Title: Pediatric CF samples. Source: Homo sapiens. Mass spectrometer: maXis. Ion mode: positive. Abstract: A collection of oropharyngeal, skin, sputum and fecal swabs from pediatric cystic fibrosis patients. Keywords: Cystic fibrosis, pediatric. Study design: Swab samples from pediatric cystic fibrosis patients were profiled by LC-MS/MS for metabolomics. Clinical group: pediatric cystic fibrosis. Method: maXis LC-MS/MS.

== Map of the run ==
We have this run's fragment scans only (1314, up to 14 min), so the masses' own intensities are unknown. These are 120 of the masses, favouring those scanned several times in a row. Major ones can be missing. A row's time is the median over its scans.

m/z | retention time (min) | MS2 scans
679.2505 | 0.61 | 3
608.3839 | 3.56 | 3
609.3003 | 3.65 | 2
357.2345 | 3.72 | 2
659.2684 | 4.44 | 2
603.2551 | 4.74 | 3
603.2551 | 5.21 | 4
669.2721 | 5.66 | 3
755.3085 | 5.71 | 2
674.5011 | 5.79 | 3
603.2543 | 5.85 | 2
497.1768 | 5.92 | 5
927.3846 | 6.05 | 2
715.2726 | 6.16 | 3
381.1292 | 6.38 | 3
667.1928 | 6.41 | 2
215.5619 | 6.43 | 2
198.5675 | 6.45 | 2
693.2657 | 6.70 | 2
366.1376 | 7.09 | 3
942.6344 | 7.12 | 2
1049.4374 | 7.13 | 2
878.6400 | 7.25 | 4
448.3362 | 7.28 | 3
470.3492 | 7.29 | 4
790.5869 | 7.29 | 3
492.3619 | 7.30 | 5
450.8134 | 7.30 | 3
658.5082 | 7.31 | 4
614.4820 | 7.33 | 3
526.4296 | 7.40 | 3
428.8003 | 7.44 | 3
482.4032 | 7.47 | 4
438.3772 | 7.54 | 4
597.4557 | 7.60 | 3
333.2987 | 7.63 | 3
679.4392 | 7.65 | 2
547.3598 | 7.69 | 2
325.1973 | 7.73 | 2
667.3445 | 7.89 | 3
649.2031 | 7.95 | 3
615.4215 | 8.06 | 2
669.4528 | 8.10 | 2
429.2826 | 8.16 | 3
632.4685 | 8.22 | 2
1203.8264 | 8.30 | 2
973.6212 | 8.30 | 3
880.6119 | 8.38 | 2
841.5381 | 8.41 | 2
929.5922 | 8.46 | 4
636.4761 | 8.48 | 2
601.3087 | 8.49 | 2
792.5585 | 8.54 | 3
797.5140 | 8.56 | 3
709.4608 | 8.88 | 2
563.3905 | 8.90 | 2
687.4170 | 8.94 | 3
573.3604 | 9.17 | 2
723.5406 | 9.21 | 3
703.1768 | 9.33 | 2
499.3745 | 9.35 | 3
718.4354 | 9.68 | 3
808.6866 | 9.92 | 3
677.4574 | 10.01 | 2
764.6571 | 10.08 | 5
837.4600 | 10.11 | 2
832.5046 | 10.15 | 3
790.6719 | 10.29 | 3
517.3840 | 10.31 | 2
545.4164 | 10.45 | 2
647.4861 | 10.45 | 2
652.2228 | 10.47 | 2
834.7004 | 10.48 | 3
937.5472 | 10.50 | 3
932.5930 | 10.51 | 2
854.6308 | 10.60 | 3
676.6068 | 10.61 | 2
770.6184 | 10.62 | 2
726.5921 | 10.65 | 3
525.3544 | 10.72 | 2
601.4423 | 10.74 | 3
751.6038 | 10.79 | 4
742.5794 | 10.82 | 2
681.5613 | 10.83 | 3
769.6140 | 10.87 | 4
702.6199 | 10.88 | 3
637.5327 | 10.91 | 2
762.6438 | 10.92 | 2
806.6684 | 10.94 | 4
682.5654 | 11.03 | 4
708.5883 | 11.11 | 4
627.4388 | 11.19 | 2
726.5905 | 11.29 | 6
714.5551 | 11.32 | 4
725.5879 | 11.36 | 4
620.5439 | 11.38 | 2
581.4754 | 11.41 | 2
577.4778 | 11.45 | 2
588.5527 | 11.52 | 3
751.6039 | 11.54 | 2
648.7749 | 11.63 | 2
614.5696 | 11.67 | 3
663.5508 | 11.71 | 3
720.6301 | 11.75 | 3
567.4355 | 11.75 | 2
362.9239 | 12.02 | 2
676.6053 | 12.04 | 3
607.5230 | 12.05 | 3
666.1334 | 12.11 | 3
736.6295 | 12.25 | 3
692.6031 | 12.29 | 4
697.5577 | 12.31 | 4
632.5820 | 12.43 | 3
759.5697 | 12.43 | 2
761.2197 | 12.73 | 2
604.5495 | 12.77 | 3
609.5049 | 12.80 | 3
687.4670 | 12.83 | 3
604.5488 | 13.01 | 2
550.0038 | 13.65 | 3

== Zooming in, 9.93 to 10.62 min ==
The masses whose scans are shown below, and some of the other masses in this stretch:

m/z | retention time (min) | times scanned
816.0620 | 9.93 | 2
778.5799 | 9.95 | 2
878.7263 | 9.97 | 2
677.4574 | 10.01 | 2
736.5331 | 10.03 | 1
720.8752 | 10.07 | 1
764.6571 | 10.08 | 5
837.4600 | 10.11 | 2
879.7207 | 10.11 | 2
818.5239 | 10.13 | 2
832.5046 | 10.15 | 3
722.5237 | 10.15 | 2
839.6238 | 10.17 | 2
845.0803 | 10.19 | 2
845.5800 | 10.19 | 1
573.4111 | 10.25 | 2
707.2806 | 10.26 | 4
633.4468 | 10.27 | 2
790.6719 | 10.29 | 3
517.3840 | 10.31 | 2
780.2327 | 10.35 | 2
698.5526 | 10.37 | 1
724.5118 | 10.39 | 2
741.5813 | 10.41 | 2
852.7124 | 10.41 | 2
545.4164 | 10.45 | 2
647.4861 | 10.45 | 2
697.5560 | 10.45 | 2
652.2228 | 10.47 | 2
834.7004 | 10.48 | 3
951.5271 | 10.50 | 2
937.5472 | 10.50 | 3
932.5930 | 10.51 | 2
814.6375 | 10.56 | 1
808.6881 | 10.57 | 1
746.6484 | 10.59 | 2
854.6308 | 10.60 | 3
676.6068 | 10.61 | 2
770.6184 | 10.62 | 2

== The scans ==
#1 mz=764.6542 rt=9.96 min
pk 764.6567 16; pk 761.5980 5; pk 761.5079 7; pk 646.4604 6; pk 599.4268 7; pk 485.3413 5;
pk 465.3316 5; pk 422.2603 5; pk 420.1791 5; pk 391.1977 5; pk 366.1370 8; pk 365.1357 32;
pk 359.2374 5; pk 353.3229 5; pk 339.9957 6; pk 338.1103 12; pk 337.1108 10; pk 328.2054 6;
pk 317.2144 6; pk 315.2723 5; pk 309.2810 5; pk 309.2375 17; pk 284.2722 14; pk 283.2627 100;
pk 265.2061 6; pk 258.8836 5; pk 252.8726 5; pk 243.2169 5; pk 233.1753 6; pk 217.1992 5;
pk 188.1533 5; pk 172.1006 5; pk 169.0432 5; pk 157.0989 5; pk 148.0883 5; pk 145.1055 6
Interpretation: Tentative composition C43H90NO9+. A better scan would help confirm this.
Structure candidates for C43H86O9 [M+NH4]+, most likely first: CCCCCCCCCCCCCCCC(=O)OCCOCCOCCOCCOCCOCCOCCOCCCCCCCCCCCCC 0.34; something else 0.66

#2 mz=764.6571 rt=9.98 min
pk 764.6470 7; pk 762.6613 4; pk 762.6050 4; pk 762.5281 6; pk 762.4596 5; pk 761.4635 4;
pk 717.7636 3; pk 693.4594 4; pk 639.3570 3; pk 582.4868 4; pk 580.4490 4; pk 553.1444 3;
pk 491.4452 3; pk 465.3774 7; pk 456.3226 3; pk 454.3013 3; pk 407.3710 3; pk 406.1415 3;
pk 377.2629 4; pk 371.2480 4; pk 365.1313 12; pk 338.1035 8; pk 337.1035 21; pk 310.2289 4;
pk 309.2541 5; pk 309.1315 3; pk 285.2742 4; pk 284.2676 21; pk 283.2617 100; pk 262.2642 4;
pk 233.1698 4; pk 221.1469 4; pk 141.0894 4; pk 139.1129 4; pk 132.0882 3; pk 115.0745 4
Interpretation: Tentative composition C43H90NO9+. A better scan would help confirm this.
Structure candidates for C43H86O9 [M+NH4]+, most likely first: CCCCCCCCCCCCCCCC(=O)OCCOCCOCCOCCOCCOCCOCCOCCCCCCCCCCCCC 0.34; something else 0.66

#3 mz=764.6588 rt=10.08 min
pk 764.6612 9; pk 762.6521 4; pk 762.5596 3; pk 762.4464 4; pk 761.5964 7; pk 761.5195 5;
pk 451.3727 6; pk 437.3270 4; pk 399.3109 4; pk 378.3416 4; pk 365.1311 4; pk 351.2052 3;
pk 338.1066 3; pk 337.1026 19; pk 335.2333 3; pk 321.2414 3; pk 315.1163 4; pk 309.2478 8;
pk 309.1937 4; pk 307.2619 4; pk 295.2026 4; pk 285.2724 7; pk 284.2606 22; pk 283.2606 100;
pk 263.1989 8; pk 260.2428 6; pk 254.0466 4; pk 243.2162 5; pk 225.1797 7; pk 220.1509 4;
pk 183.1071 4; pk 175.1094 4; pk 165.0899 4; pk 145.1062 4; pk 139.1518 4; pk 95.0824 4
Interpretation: Tentative composition C43H90NO9+. A better scan would help confirm this.

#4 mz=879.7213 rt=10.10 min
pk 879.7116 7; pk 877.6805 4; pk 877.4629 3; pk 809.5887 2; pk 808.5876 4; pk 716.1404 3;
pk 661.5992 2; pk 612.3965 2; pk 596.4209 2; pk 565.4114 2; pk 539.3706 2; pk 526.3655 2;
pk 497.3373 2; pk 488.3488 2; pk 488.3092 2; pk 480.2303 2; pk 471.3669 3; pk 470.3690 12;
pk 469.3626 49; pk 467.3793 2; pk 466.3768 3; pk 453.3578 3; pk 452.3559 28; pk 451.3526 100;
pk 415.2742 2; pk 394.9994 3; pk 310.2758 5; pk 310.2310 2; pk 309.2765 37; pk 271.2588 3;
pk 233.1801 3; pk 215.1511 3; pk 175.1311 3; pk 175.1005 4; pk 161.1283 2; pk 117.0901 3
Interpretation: Tentative composition C58H96NaO4+. Class: Steroids and steroid derivatives.

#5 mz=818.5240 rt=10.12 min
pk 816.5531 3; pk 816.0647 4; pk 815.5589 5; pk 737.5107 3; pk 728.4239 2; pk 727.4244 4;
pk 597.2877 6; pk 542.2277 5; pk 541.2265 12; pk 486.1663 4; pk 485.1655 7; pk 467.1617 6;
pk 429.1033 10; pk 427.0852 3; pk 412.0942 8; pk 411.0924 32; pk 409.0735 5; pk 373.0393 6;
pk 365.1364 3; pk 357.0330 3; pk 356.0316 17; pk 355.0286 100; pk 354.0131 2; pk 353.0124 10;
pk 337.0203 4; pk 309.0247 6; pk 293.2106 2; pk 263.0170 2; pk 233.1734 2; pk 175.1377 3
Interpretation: Tentative composition C42H76NO14+. This ion alone may not settle the call.

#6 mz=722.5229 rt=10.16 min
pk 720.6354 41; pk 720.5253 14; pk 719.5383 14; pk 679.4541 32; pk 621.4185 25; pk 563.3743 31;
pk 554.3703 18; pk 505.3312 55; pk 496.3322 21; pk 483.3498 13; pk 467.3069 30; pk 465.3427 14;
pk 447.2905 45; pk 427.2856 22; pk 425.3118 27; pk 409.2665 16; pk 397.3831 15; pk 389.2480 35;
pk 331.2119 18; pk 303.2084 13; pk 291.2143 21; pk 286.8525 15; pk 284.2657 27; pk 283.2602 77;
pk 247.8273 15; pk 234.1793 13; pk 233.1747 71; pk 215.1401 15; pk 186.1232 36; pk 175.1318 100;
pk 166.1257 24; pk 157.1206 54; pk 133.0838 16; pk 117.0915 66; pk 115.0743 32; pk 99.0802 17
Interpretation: Fragments with one fitting formula: 117.0915 C6H13O2+, 99.0802 C6H11O+.

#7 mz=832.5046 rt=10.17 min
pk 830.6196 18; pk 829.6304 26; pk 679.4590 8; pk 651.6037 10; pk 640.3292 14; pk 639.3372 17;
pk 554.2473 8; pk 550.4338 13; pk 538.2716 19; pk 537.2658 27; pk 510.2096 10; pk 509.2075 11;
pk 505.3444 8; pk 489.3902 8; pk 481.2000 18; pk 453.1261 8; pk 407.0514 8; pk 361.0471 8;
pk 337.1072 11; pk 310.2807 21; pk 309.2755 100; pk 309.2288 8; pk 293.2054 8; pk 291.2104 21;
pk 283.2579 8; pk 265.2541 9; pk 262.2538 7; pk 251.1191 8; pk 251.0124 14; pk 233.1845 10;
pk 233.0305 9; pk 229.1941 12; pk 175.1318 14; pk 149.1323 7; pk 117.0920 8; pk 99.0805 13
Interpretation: Fragments with one fitting formula: 149.1323 C11H17+, 99.0805 C6H11O+.

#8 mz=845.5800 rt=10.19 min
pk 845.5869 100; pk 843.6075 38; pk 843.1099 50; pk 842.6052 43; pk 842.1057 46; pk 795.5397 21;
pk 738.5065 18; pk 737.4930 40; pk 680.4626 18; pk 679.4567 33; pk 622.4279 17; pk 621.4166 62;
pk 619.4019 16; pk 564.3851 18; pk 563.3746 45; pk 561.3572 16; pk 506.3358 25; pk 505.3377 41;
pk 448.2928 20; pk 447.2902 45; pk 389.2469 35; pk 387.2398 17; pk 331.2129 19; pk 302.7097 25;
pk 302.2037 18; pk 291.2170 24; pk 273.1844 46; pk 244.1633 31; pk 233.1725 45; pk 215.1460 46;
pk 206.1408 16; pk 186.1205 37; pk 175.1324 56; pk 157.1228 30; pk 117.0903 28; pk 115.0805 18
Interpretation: Tentative composition C48H82N2O8P+. This ion alone may not settle the call.

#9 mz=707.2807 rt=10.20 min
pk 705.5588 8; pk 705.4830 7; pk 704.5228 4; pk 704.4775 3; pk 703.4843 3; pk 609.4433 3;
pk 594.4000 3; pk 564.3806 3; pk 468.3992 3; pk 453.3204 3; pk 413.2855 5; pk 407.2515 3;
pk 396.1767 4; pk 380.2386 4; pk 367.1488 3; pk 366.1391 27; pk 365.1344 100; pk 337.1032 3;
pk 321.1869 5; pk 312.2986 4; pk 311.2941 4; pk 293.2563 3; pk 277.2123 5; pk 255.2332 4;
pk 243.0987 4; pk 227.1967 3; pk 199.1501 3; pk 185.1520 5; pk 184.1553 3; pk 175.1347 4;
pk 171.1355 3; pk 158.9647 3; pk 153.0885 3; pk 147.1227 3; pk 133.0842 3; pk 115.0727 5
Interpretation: Tentative composition C40H44NaO10+.

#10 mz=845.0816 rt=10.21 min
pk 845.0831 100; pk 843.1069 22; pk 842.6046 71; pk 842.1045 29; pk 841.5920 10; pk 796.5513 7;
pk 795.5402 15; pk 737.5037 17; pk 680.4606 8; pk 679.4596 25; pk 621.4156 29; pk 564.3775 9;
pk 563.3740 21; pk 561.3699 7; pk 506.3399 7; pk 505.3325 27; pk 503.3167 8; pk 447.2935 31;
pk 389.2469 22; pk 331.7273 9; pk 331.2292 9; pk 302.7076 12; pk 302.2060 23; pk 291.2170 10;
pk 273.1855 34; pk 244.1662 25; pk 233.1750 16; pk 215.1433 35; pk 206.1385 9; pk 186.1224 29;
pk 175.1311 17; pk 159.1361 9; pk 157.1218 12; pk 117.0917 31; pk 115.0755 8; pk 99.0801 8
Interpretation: Fragments with one fitting formula: 157.1218 C9H17O2+, 115.0755 C6H11O2+.

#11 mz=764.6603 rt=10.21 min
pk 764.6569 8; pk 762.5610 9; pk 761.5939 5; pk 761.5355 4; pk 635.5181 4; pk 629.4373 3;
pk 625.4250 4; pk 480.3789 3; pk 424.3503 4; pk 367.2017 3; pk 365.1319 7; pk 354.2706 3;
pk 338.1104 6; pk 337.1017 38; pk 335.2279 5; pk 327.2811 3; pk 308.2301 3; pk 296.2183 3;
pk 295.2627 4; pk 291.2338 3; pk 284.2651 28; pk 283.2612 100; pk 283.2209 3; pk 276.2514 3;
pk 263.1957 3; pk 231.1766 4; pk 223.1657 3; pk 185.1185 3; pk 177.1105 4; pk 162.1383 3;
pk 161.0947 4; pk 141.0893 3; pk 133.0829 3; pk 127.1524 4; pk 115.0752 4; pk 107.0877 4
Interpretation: Tentative composition C43H90NO9+. A better scan would help confirm this.
Structure candidates for C43H86O9 [M+NH4]+, most likely first: CCCCCCCCCCCCCCCC(=O)OCCOCCOCCOCCOCCOCCOCCOCCCCCCCCCCCCC 0.34; something else 0.66

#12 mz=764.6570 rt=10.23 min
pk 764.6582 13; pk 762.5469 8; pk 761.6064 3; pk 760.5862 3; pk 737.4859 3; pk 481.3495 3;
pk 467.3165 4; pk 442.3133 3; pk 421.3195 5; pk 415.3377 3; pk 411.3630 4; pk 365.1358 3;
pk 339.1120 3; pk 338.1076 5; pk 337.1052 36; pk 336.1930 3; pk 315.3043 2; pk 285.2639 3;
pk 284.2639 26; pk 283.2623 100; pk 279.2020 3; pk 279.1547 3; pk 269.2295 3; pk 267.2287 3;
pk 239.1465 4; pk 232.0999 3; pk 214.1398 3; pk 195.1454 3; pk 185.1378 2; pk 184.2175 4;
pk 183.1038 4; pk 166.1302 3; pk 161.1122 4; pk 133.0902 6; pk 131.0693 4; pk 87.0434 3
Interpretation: Tentative composition C43H90NO9+.
Structure candidates for C43H86O9 [M+NH4]+, most likely first: CCCCCCCCCCCCCCCC(=O)OCCOCCOCCOCCOCCOCCOCCOCCCCCCCCCCCCC 0.54; something else 0.46

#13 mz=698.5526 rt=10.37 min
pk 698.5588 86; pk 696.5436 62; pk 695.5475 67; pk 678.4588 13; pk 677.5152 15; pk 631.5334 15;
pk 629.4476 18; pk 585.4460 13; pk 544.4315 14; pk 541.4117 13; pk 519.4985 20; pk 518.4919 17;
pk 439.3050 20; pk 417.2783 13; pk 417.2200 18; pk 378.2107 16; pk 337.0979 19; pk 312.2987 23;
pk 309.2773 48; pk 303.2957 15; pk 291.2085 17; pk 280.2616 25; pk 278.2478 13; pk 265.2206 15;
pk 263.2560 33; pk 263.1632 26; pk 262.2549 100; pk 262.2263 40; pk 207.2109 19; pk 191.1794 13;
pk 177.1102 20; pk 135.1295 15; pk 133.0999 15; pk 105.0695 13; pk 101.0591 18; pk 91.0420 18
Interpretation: Neutral losses: C6H12O6 to 518.4919. Tentative composition C40H76NO8+.

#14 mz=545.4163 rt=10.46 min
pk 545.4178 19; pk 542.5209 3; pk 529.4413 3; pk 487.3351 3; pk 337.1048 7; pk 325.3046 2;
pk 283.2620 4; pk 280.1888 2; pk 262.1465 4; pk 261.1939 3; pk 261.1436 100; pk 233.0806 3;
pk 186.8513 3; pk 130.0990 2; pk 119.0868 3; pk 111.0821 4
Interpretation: Tentative composition C32H58NaO5+. A better scan would help confirm this.

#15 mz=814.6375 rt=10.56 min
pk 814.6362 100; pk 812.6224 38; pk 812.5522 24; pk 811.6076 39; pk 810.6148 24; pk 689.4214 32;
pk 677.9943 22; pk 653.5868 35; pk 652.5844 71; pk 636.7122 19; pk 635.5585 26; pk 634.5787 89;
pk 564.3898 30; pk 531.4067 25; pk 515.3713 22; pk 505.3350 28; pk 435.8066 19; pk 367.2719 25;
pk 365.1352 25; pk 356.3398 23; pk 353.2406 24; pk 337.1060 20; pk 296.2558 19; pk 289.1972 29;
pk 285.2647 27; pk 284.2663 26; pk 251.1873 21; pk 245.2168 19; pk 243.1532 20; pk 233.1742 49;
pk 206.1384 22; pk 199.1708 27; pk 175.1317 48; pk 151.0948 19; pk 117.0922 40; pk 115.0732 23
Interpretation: Neutral losses: C6H10O5 to 652.5844. Tentative composition C46H88NO10+.

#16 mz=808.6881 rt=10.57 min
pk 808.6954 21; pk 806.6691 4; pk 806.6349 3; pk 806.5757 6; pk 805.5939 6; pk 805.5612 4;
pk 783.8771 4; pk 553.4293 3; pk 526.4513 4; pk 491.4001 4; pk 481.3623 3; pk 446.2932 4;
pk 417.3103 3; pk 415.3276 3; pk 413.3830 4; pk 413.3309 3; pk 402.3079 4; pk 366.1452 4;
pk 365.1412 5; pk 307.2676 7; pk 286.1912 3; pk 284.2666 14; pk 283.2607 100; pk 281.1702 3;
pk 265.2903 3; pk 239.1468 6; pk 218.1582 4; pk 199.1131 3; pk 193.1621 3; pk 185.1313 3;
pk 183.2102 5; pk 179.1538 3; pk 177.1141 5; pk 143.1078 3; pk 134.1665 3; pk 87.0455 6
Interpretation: Tentative composition C45H94NO10+. A better scan would help confirm this.

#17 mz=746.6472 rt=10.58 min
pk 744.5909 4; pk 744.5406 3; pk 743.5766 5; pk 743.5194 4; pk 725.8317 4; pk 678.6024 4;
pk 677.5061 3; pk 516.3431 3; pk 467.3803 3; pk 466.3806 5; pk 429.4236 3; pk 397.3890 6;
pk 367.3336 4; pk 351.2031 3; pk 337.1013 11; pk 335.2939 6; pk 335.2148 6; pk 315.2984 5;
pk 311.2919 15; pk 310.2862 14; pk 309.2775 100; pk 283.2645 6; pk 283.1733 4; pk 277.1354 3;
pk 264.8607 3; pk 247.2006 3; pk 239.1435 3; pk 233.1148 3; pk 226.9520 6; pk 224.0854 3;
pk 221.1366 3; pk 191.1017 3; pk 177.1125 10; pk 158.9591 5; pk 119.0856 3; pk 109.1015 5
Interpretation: Tentative composition C43H88NO8+. This ion alone may not settle the call.

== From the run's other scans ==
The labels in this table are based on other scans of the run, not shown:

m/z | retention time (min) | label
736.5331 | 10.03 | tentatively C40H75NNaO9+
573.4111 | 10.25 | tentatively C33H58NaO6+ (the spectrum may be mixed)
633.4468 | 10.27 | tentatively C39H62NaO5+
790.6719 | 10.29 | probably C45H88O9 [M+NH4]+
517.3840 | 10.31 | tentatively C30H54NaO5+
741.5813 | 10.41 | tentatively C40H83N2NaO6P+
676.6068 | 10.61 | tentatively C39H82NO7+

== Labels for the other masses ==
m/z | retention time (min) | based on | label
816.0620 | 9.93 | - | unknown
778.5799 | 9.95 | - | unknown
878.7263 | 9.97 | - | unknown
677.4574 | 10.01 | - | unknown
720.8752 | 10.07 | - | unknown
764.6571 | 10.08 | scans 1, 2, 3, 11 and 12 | tentatively C43H90NO9+
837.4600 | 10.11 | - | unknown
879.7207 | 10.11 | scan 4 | tentatively C58H96NaO4+
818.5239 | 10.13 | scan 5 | tentatively C42H76NO14+
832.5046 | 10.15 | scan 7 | unknown
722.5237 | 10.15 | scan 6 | unknown
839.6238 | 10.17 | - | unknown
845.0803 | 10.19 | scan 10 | unknown
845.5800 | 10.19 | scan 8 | tentatively C48H82N2O8P+
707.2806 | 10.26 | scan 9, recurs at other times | tentatively C40H44NaO10+ (perhaps background, or a peak's tail)
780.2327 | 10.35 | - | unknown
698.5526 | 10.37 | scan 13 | tentatively C40H76NO8+
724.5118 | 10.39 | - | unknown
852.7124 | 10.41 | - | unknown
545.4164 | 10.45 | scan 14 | tentatively C32H58NaO5+
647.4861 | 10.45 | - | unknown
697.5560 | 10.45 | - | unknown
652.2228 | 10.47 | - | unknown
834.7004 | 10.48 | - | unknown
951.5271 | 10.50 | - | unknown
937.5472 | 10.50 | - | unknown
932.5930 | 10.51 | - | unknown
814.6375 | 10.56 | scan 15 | tentatively C46H88NO10+
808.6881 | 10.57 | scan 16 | tentatively C45H94NO10+
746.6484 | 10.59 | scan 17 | tentatively C43H88NO8+
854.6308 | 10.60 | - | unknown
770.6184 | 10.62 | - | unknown